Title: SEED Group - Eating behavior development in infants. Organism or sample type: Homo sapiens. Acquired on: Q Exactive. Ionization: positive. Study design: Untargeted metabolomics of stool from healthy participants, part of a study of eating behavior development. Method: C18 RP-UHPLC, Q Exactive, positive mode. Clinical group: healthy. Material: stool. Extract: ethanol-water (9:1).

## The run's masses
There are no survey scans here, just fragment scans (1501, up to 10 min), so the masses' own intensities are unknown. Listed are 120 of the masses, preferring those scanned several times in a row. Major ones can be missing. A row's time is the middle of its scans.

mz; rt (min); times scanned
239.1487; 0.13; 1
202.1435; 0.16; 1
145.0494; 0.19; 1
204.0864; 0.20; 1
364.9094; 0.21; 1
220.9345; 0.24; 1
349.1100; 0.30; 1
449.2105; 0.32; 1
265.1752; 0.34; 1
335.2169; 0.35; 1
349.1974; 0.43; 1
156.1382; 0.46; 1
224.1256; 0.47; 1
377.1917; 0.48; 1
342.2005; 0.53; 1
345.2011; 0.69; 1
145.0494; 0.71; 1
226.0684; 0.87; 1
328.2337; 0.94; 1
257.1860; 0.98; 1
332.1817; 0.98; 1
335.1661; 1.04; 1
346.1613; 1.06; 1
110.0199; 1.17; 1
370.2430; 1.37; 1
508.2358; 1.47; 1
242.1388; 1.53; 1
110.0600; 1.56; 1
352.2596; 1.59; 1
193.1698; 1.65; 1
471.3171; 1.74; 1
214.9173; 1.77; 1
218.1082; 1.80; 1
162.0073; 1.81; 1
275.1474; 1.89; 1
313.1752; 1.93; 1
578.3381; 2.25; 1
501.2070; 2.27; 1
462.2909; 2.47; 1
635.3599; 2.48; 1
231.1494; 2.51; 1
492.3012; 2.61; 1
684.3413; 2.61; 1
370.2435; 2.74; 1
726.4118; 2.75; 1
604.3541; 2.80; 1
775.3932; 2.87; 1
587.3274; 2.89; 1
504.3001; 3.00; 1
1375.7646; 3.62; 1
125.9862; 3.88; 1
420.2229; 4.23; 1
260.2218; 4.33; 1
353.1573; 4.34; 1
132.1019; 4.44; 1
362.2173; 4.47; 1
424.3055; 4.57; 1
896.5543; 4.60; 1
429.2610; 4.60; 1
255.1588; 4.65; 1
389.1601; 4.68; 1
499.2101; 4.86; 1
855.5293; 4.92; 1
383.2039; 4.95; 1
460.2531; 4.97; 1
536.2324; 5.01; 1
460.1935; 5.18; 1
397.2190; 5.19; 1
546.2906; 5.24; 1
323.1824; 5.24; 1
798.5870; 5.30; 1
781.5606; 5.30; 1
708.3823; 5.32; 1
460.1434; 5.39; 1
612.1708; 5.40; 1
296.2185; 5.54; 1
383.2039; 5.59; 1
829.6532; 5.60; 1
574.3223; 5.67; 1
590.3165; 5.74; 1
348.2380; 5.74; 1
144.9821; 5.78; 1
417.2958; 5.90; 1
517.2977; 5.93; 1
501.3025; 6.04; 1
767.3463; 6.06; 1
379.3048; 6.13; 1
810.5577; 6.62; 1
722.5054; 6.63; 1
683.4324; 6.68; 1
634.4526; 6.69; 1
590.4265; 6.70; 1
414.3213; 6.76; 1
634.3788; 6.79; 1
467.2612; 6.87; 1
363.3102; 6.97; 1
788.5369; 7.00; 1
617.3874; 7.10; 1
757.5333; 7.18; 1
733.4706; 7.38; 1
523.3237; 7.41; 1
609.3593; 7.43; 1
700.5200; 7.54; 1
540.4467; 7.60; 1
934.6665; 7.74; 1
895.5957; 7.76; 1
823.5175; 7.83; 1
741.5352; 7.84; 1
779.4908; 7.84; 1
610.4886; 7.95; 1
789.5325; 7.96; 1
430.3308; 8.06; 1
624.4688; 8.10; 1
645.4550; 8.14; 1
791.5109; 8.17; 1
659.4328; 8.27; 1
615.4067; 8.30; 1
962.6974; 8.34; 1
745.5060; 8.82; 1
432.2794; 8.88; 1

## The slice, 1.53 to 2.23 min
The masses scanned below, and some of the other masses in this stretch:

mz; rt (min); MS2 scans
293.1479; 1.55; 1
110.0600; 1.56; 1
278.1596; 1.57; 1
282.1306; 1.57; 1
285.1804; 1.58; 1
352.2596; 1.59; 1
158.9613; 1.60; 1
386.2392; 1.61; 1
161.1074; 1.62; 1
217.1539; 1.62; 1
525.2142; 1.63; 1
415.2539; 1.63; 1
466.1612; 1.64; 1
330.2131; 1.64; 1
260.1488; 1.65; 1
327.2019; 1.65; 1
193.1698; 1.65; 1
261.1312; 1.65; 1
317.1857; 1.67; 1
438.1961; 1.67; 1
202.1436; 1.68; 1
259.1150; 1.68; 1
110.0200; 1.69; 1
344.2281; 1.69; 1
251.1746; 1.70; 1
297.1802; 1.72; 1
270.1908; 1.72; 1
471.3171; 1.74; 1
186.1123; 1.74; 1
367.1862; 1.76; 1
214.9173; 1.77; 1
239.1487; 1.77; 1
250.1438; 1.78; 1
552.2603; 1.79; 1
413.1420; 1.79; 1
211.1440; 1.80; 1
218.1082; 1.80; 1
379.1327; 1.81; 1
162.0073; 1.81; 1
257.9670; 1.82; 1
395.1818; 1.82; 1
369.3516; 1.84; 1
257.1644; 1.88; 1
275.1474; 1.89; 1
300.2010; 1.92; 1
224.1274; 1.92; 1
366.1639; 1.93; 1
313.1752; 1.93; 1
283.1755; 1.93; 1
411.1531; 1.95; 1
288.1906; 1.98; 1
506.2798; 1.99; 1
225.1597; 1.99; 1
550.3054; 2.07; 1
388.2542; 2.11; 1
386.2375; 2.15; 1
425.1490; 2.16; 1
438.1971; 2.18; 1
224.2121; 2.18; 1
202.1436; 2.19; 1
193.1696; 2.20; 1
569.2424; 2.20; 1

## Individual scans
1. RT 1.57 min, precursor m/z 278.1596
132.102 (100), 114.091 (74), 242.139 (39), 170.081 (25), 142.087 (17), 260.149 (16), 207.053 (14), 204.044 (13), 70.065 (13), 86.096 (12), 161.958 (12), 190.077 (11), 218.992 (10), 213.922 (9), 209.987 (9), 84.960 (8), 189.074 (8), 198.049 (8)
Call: Ion formula probably C12H24NO6+. Estimated probability 0.83.
Assigned peaks: m/z 70.065 C4H8N+; m/z 86.096 C5H12N+ loss of C7H12O6; m/z 114.091 C6H12NO+ loss of C6H12O5; m/z 132.102 C6H14NO2+ loss of C6H10O4; m/z 142.087 C7H12NO2+ loss of C5H12O4; m/z 242.139 C12H20NO4+ loss of 2 H2O; m/z 260.149 C12H22NO5+ loss of H2O

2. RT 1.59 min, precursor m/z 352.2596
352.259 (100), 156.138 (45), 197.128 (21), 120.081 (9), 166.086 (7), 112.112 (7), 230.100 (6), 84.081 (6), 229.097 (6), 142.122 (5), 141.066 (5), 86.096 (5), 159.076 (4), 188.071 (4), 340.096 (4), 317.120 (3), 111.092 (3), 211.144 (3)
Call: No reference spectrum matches. Formula candidates: C19H34N3O3+, score 0.36. Small ions: 159.076 C6H11N2O3+, 156.138 C9H18NO+, 142.122 C8H16NO+, 141.066 C6H9N2O2+, 120.081 C8H10N+, 112.112 C7H14N+, 111.092 C6H11N2+, 86.096 C5H12N+, 84.081 C5H10N+.

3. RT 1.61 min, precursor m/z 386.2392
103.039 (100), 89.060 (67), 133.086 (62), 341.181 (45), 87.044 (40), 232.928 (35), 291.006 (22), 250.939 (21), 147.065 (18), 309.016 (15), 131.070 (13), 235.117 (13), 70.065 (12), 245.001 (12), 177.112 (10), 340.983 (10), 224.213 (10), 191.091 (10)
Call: Ion C16H36NO9+, likely [M+NH4]+ of C16H32O9; structure open. Estimated probability 0.92.
Assigned peaks: m/z 87.044 C4H7O2+; m/z 89.060 C4H9O2+; m/z 103.039 C4H7O3+; m/z 131.070 C6H11O3+; m/z 147.065 C6H11O4+; m/z 177.112 C8H17O4+; m/z 191.091 C8H15O5+; m/z 341.181 C14H29O9+ loss of C2H7N
Structure candidates for C16H32O9 [M+NH4]+, most likely first: CCOC(=O)COCCOCCOCCOCCOCCOCCO 0.13; not listed 0.87

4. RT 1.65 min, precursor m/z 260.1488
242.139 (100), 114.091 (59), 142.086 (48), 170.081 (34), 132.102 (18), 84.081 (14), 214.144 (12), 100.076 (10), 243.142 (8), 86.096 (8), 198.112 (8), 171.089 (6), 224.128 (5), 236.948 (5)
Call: Ion C12H22NO5+, likely [M+H]+ of C12H21NO5; structure open. Estimated probability 0.94.
Assigned peaks: m/z 84.081 C5H10N+ loss of C7H12O5; m/z 86.096 C5H12N+ loss of C7H10O5; m/z 100.076 C5H10NO+ loss of C7H12O4; m/z 114.091 C6H12NO+ loss of C6H10O4; m/z 132.102 C6H14NO2+ loss of C6H8O3; m/z 142.086 C7H12NO2+ loss of C5H10O3; m/z 170.081 C8H12NO3+ loss of C4H10O2; m/z 198.112 C10H16NO3+ loss of C2H6O2; m/z 214.144 C11H20NO3+ loss of CH2O2; m/z 224.128 C12H18NO3+ loss of 2 H2O; m/z 242.139 C12H20NO4+ loss of H2O

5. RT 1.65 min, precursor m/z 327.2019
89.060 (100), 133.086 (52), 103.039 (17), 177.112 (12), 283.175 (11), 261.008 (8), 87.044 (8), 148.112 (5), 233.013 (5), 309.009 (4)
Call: Best structure, with high confidence: heptaethylene glycol, OCCOCCOCCOCCOCCOCCOCCO (C14H30O8, [M+H]+). Estimated probability 0.95. Likely class: Organooxygen compounds.
Assigned peaks: m/z 87.044 C4H7O2+; m/z 89.060 C4H9O2+ (*CCOCCO); m/z 103.039 C4H7O3+; m/z 177.112 C8H17O4+ (*CCOCCOCCOCCO); m/z 283.175 C12H27O7+ loss of C2H4O
Structure candidates for C14H30O8 [M+H]+, most likely first: heptaethylene glycol, OCCOCCOCCOCCOCCOCCOCCO 0.95; not listed 0.05

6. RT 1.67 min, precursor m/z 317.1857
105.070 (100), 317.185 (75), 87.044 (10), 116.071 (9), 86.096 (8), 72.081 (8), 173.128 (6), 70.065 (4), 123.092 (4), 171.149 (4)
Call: Ion formula probably C18H25N2O3+. Estimated probability 0.81.
Assigned peaks: m/z 70.065 C4H8N+; m/z 72.081 C4H10N+; m/z 86.096 C5H12N+; m/z 87.044 C4H7O2+; m/z 105.070 C8H9+; m/z 116.071 C5H10NO2+; m/z 123.092 C7H11N2+ loss of C11H14O3; m/z 171.149 C9H19N2O+ loss of C9H6O2; m/z 173.128 C8H17N2O2+ loss of C10H8O; m/z 317.185 C18H25N2O3+ precursor

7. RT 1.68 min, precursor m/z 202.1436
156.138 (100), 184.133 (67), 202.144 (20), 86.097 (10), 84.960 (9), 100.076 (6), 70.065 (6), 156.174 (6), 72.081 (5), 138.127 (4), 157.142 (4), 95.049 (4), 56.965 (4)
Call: Ion C10H20NO3+, likely [M+H]+ of C10H19NO3; structure open. Estimated probability 0.96. Likely class: Carboxylic acids and derivatives.
Assigned peaks: m/z 70.065 C4H8N+ loss of C6H12O3; m/z 72.081 C4H10N+ loss of C6H10O3; m/z 86.097 C5H12N+ loss of C5H8O3; m/z 95.049 C6H7O+; m/z 100.076 C5H10NO+ loss of C5H10O2; m/z 138.127 C9H16N+ loss of CH2O2 + H2O; m/z 156.138 C9H18NO+ loss of CH2O2; m/z 184.133 C10H18NO2+ loss of H2O; m/z 202.144 C10H20NO3+ precursor

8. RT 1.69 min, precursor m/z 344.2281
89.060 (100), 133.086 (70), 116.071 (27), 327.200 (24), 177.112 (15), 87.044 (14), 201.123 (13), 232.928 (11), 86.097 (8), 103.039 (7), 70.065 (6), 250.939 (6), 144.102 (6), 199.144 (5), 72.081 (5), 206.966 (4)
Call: Ion formula C14H34NO8+; adduct and structure open. Estimated probability 1.00. Likely class: Organooxygen compounds.
Assigned peaks: m/z 87.044 C4H7O2+; m/z 89.060 C4H9O2+; m/z 103.039 C4H7O3+; m/z 177.112 C8H17O4+; m/z 327.200 C14H31O8+ loss of NH3

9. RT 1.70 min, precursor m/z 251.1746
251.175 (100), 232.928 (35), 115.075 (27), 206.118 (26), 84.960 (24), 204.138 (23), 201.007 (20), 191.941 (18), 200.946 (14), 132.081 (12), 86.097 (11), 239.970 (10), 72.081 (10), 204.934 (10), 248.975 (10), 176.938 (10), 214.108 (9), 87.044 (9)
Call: Ion formula probably C14H23N2O2+. A better scan would help confirm this.

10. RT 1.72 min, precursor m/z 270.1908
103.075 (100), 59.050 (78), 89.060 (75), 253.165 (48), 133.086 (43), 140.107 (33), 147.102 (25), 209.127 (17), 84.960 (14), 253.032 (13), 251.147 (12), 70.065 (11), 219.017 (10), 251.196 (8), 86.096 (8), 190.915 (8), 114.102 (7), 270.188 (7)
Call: Ion formula C11H28NO6+; adduct and structure open. Estimated probability 1.00.
Assigned peaks: m/z 59.050 C3H7O+; m/z 89.060 C4H9O2+; m/z 103.075 C5H11O2+; m/z 147.102 C7H15O3+; m/z 253.165 C11H25O6+ loss of NH3

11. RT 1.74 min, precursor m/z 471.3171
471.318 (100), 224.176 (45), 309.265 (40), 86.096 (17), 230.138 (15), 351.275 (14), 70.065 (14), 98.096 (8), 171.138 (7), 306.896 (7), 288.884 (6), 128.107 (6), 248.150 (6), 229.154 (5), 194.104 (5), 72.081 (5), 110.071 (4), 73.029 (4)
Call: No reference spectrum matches. Formula candidates: C23H43N4O6+, score 0.14. Precursor loses C6H10O5 to 309.265. Small ions: 128.107 C7H14NO+, 110.071 C5H8N3+, 98.096 C6H12N+, 86.096 C5H12N+, 73.029 C3H5O2+, 72.081 C4H10N+, 70.065 C4H8N+.

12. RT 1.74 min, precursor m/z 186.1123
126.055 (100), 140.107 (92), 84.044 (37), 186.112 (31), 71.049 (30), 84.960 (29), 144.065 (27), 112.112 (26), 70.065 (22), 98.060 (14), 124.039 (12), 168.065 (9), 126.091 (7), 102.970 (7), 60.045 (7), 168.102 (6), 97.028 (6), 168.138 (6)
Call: Ion C9H16NO3+, likely [M+H]+ of C9H15NO3; structure open. Estimated probability 0.90.
Assigned peaks: m/z 60.045 C2H6NO+ loss of C7H10O2; m/z 70.065 C4H8N+ loss of C5H8O3; m/z 71.049 C4H7O+ loss of C5H9NO2; m/z 84.044 C4H6NO+ loss of C5H10O2; m/z 97.028 C5H5O2+ loss of C4H11NO; m/z 98.060 C5H8NO+ loss of C4H8O2; m/z 112.112 C7H14N+ loss of C2H2O3; m/z 124.039 C6H6NO2+; m/z 126.055 C6H8NO2+ loss of C3H8O; m/z 126.091 C7H12NO+ loss of C2H4O2; m/z 140.107 C8H14NO+ loss of CH2O2; m/z 144.065 C6H10NO3+ loss of C3H6; m/z 168.102 C9H14NO2+ loss of H2O; m/z 186.112 C9H16NO3+ precursor

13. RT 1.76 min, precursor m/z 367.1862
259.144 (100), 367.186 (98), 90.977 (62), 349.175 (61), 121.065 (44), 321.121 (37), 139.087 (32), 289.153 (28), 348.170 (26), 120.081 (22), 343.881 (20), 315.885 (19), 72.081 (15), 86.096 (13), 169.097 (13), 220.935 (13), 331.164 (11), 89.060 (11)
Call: Ion C18H27N2O6+, likely [M+H]+ of C18H26N2O6; structure open. Estimated probability 0.75.
Assigned peaks: m/z 72.081 C4H10N+; m/z 86.096 C5H12N+; m/z 89.060 C4H9O2+; m/z 120.081 C8H10N+; m/z 121.065 C8H9O+; m/z 139.087 C7H11N2O+; m/z 169.097 C8H13N2O2+ loss of C10H14O4; m/z 259.144 C15H19N2O2+ loss of C3H8O4; m/z 321.121 C16H19NO6+•; m/z 331.164 C18H23N2O4+ loss of 2 H2O; m/z 349.175 C18H25N2O5+ loss of H2O; m/z 367.186 C18H27N2O6+ precursor

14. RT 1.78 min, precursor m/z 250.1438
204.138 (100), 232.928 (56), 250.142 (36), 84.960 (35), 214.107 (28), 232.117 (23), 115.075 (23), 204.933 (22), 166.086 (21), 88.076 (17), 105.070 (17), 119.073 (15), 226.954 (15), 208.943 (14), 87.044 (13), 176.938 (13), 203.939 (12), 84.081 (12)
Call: Ion formula C14H20NO3+; adduct and structure open. Estimated probability 0.99.
Assigned peaks: m/z 84.081 C5H10N+ loss of C9H10O3; m/z 87.044 C4H7O2+ loss of C10H13NO; m/z 88.076 C4H10NO+ loss of C10H10O2; m/z 105.070 C8H9+ loss of C6H11NO3; m/z 115.075 C6H11O2+ loss of C8H9NO; m/z 119.073 C8H9N+•; m/z 166.086 C9H12NO2+ loss of C5H8O; m/z 204.138 C13H18NO+ loss of CH2O2; m/z 250.142 C14H20NO3+ precursor

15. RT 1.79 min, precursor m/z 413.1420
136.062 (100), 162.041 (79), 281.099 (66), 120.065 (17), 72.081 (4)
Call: [M+H]+ of N6-Threonylcarbamoyladenosine (C15H20N6O8); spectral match. C(C)(O)C(NC(=O)Nc1ncnc2c1ncn2C1OC(CO)C(O)C1O)C(=O)O A positional isomer or stereoisomer could give the same spectrum.
Assigned peaks: m/z 120.065 C4H10NO3+ (*NC(C(=O)O)C(C)O); m/z 136.062 C5H6N5+ protonated adenine; m/z 162.041 C6H4N5O+; m/z 281.099 C10H13N6O4+ (*n1cnc2c(NC(=O)NC(C(=O)O)C(C)O)ncnc21)

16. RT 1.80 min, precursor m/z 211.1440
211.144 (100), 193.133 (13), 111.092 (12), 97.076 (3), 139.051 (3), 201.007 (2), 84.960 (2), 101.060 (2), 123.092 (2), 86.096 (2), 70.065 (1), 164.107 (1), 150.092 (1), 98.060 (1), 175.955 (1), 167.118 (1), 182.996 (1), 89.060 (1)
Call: Ion C11H19N2O2+, likely [M+H]+ of C11H18N2O2; structure open. Estimated probability 0.84.
Assigned peaks: m/z 70.065 C4H8N+ loss of C7H11NO2; m/z 86.096 C5H12N+ loss of C6H7NO2; m/z 97.076 C5H9N2+ loss of C6H10O2; m/z 98.060 C5H8NO+ loss of C6H11NO; m/z 101.060 C5H9O2+ loss of C6H10N2; m/z 111.092 C6H11N2+ loss of C5H8O2; m/z 123.092 C7H11N2+ loss of C4H8O2; m/z 150.092 C9H12NO+ loss of C2H7NO; m/z 164.107 C10H14NO+ loss of CH5NO; m/z 167.118 C9H15N2O+ loss of C2H4O; m/z 193.133 C11H17N2O+ loss of H2O; m/z 211.144 C11H19N2O2+ precursor

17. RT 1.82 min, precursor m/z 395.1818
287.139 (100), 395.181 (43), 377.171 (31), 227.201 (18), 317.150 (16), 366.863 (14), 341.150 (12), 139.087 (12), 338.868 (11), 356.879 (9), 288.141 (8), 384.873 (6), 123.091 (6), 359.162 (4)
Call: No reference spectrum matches. Formula candidates: C19H27N2O7+, score 0.36; C20H23N6O3+, score 0.10. Precursor loses H2O to 377.171, 3 H2O to 341.150. Small ions: 139.087 C7H11N2O+, 123.091 C7H11N2+.

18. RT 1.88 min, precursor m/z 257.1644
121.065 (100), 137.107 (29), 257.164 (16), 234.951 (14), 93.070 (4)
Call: Ion formula C16H21N2O+; adduct and structure open. Estimated probability 1.00.
Assigned peaks: m/z 93.070 C7H9+ loss of C9H12N2O; m/z 121.065 C8H9O+ loss of C8H12N2; m/z 137.107 C8H13N2+ loss of C8H8O; m/z 257.164 C16H21N2O+ precursor

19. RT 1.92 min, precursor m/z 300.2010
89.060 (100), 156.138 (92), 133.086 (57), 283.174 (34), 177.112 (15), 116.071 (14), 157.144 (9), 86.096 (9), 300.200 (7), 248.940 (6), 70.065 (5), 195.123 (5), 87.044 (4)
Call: Ion formula C12H30NO7+; adduct and structure open. Estimated probability 1.00. Likely class: Organooxygen compounds.
Assigned peaks: m/z 87.044 C4H7O2+; m/z 89.060 C4H9O2+; m/z 156.138 C9H18NO+; m/z 195.123 C8H19O5+ loss of C4H11NO2; m/z 283.174 C12H27O7+ loss of NH3; m/z 300.200 C12H30NO7+ precursor

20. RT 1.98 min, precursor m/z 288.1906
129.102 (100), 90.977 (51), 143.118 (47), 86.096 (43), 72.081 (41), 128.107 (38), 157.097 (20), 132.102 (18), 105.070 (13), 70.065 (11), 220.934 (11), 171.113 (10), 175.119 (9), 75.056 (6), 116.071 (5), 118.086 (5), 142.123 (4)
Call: Ion C13H26N3O4+, likely [M+H]+ of C13H25N3O4; structure open. Estimated probability 0.95.
Assigned peaks: m/z 70.065 C4H8N+; m/z 72.081 C4H10N+; m/z 75.056 C2H7N2O+; m/z 86.096 C5H12N+; m/z 105.070 C8H9+; m/z 116.071 C5H10NO2+ loss of C8H16N2O2; m/z 118.086 C5H12NO2+ loss of C8H14N2O2; m/z 128.107 C7H14NO+ loss of C6H12N2O3; m/z 129.102 C6H13N2O+ loss of C7H13NO3; m/z 132.102 C6H14NO2+ loss of C7H12N2O2; m/z 142.123 C8H16NO+ loss of C5H10N2O3; m/z 143.118 C7H15N2O+ loss of C6H11NO3; m/z 157.097 C7H13N2O2+ loss of C6H13NO2; m/z 171.113 C8H15N2O2+ loss of C5H11NO2
Structure candidates for C13H25N3O4 [M+H]+, most likely first: Gly-Ile-Val, CCC(C)C(NC(=O)CN)C(=O)NC(C(=O)O)C(C)C 0.07; Gly-Val-Ile, CCC(C)C(NC(=O)C(NC(=O)CN)C(C)C)C(=O)O 0.06; not listed 0.87

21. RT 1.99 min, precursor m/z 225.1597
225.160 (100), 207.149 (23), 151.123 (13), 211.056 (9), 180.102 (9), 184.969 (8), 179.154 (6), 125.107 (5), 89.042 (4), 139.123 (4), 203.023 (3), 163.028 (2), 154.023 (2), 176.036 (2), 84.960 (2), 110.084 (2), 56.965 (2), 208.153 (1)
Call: Ion formula C12H21N2O2+; adduct and structure open. Estimated probability 0.94.
Assigned peaks: m/z 125.107 C7H13N2+ loss of C5H8O2; m/z 139.123 C8H15N2+ loss of C4H6O2; m/z 151.123 C9H15N2+ loss of C3H6O2; m/z 179.154 C11H19N2+ loss of CH2O2; m/z 180.102 C10H14NO2+ loss of C2H7N; m/z 207.149 C12H19N2O+ loss of H2O; m/z 225.160 C12H21N2O2+ precursor

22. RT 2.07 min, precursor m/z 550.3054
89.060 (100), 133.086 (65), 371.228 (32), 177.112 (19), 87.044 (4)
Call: Ion C22H48NO14+, likely [M+NH4]+ of C22H44O14; structure open. Estimated probability 0.99.
Assigned peaks: m/z 87.044 C4H7O2+; m/z 89.060 C4H9O2+; m/z 177.112 C8H17O4+; m/z 371.228 C16H35O9+ loss of C6H13NO5
Structure candidates for C22H44O14 [M+NH4]+, most likely first: OCCOCCOCCOCCOCCOCCOCCOCCOC1OC(CO)C(O)C(O)C1O (in silico) 0.20; not listed 0.80

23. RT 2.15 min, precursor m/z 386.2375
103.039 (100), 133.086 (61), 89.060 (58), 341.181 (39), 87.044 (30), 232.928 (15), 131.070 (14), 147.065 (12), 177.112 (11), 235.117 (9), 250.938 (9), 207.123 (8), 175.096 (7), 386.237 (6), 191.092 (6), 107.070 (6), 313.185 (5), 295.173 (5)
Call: Ion C16H36NO9+, likely [M+NH4]+ of C16H32O9; structure open. Estimated probability 0.96.
Assigned peaks: m/z 87.044 C4H7O2+; m/z 89.060 C4H9O2+; m/z 103.039 C4H7O3+; m/z 107.070 C4H11O3+; m/z 131.070 C6H11O3+; m/z 147.065 C6H11O4+; m/z 175.096 C8H15O4+; m/z 177.112 C8H17O4+; m/z 191.092 C8H15O5+; m/z 207.123 C9H19O5+ loss of C7H17NO4; m/z 313.185 C13H29O8+ loss of C3H7NO; m/z 341.181 C14H29O9+ loss of C2H7N; m/z 386.237 C16H36NO9+ precursor
Structure candidates for C16H32O9 [M+NH4]+, most likely first: CCOC(=O)COCCOCCOCCOCCOCCOCCO 0.14; not listed 0.86

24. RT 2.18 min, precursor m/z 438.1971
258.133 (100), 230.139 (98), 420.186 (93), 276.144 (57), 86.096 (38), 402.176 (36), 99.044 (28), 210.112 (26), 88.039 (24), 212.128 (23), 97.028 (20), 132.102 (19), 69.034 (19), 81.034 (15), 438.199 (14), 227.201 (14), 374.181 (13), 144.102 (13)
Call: Ion formula C18H32NO11+; adduct and structure open. Estimated probability 0.99.
Assigned peaks: m/z 69.034 C4H5O+; m/z 81.034 C5H5O+; m/z 86.096 C5H12N+; m/z 88.039 C3H6NO2+; m/z 97.028 C5H5O2+; m/z 99.044 C5H7O2+; m/z 132.102 C6H14NO2+; m/z 144.102 C7H14NO2+; m/z 210.112 C11H16NO3+; m/z 212.128 C11H18NO3+; m/z 227.201 C14H27O2+; m/z 230.139 C11H20NO4+; m/z 258.133 C12H20NO5+ loss of C6H12O6; m/z 276.144 C12H22NO6+ loss of C6H10O5; m/z 374.181 C17H28NO8+ loss of CH2O2 + H2O; m/z 402.176 C18H28NO9+ loss of 2 H2O; m/z 420.186 C18H30NO10+ loss of H2O; m/z 438.199 C18H32NO11+ precursor

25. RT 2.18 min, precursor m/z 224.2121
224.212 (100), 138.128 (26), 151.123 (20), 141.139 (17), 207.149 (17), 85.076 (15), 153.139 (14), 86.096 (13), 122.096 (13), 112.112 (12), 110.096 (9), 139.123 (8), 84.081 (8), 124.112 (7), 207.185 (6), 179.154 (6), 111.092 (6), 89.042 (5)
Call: Ion C13H26N3+, likely [M+H]+ of C13H25N3; structure open. Estimated probability 0.72.
Assigned peaks: m/z 84.081 C5H10N+ loss of C8H16N2; m/z 85.076 C4H9N2+ loss of C9H17N; m/z 86.096 C5H12N+ loss of C8H14N2; m/z 110.096 C7H12N+ loss of C6H14N2; m/z 111.092 C6H11N2+ loss of C7H15N; m/z 112.112 C7H14N+ loss of C6H12N2; m/z 122.096 C8H12N+ loss of C5H14N2; m/z 124.112 C8H14N+ loss of C5H12N2; m/z 138.128 C9H16N+ loss of C4H10N2; m/z 139.123 C8H15N2+ loss of C5H11N; m/z 141.139 C8H17N2+ loss of C5H9N; m/z 151.123 C9H15N2+ loss of C4H11N; m/z 153.139 C9H17N2+ loss of C4H9N; m/z 179.154 C11H19N2+ loss of C2H7N; m/z 207.185 C13H23N2+ loss of NH3; m/z 224.212 C13H26N3+ precursor

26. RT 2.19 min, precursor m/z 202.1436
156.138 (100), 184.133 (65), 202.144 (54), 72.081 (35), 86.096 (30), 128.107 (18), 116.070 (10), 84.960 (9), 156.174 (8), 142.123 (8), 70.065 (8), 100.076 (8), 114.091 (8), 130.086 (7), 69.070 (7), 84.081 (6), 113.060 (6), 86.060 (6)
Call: Ion C10H20NO3+, likely [M+H]+ of C10H19NO3; structure open. Estimated probability 0.94.
Assigned peaks: m/z 69.070 C5H9+ loss of C5H11NO3; m/z 70.065 C4H8N+ loss of C6H12O3; m/z 72.081 C4H10N+ loss of C6H10O3; m/z 84.081 C5H10N+ loss of C5H10O3; m/z 86.060 C4H8NO+ loss of C6H12O2; m/z 86.096 C5H12N+ loss of C5H8O3; m/z 100.076 C5H10NO+ loss of C5H10O2; m/z 113.060 C6H9O2+ loss of C4H11NO; m/z 114.091 C6H12NO+ loss of C4H8O2; m/z 116.070 C5H10NO2+ loss of C5H10O; m/z 128.107 C7H14NO+ loss of C3H6O2; m/z 130.086 C6H12NO2+ loss of C4H8O; m/z 142.123 C8H16NO+ loss of C2H4O2; m/z 156.138 C9H18NO+ loss of CH2O2; m/z 184.133 C10H18NO2+ loss of H2O; m/z 202.144 C10H20NO3+ precursor

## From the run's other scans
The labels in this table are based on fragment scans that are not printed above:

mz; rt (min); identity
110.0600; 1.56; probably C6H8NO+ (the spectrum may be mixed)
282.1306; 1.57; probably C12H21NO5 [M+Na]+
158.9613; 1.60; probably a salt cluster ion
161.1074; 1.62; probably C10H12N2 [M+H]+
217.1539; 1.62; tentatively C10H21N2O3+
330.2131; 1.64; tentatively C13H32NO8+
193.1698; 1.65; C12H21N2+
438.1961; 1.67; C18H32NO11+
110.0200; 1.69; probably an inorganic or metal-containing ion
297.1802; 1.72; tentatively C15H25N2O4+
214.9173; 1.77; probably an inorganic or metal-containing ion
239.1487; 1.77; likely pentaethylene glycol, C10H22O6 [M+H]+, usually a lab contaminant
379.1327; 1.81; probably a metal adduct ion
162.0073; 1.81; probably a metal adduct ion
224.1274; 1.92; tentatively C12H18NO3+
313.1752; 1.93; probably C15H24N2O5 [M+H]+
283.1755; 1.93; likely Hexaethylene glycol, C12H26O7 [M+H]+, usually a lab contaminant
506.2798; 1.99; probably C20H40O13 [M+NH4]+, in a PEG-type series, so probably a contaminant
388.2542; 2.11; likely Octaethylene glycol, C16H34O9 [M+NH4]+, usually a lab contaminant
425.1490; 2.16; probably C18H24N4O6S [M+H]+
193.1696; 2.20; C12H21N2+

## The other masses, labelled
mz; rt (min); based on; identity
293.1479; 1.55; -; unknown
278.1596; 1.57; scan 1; tentatively C12H24NO6+
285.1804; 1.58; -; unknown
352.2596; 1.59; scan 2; unknown
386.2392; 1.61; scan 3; probably C16H32O9 [M+NH4]+
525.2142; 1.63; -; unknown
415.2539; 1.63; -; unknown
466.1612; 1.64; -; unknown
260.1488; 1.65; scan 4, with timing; probably [M+H]+ of the molecule that gives 282.1306 (C12H21NO5)
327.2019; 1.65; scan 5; heptaethylene glycol, C14H30O8 [M+H]+, usually a lab contaminant
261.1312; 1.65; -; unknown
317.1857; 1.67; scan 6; tentatively C18H25N2O3+
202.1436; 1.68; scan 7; probably C10H19NO3 [M+H]+
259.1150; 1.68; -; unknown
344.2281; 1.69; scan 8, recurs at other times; C14H34NO8+ (perhaps background, or a peak's tail)
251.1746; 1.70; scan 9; tentatively C14H23N2O2+
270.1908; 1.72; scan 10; C11H28NO6+
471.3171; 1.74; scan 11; unknown
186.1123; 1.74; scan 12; probably C9H15NO3 [M+H]+
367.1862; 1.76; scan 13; probably C18H26N2O6 [M+H]+
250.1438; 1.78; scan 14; C14H20NO3+
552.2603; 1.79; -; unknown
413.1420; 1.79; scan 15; putatively N6-Threonylcarbamoyladenosine, C15H20N6O8 [M+H]+
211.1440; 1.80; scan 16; probably C11H18N2O2 [M+H]+
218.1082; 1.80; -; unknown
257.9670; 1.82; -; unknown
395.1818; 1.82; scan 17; unknown
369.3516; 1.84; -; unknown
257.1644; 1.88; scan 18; C16H21N2O+
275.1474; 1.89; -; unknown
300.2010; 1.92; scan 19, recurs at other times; C12H30NO7+ (perhaps background, or a peak's tail)
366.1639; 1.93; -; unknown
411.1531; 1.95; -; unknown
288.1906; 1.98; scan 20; probably C13H25N3O4 [M+H]+
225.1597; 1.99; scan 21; C12H21N2O2+
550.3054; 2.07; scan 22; probably C22H44O14 [M+NH4]+, in a PEG-type series, so probably a contaminant
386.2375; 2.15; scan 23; probably C16H32O9 [M+NH4]+
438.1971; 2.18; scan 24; C18H32NO11+
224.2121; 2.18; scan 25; probably C13H25N3 [M+H]+
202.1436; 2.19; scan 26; probably C10H19NO3 [M+H]+
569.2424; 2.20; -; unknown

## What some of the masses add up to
- At 1.57 min, 2 masses probably come from one molecule, C12H21NO5: 282.1306 [M+Na]+ and 260.1488 [M+H]+.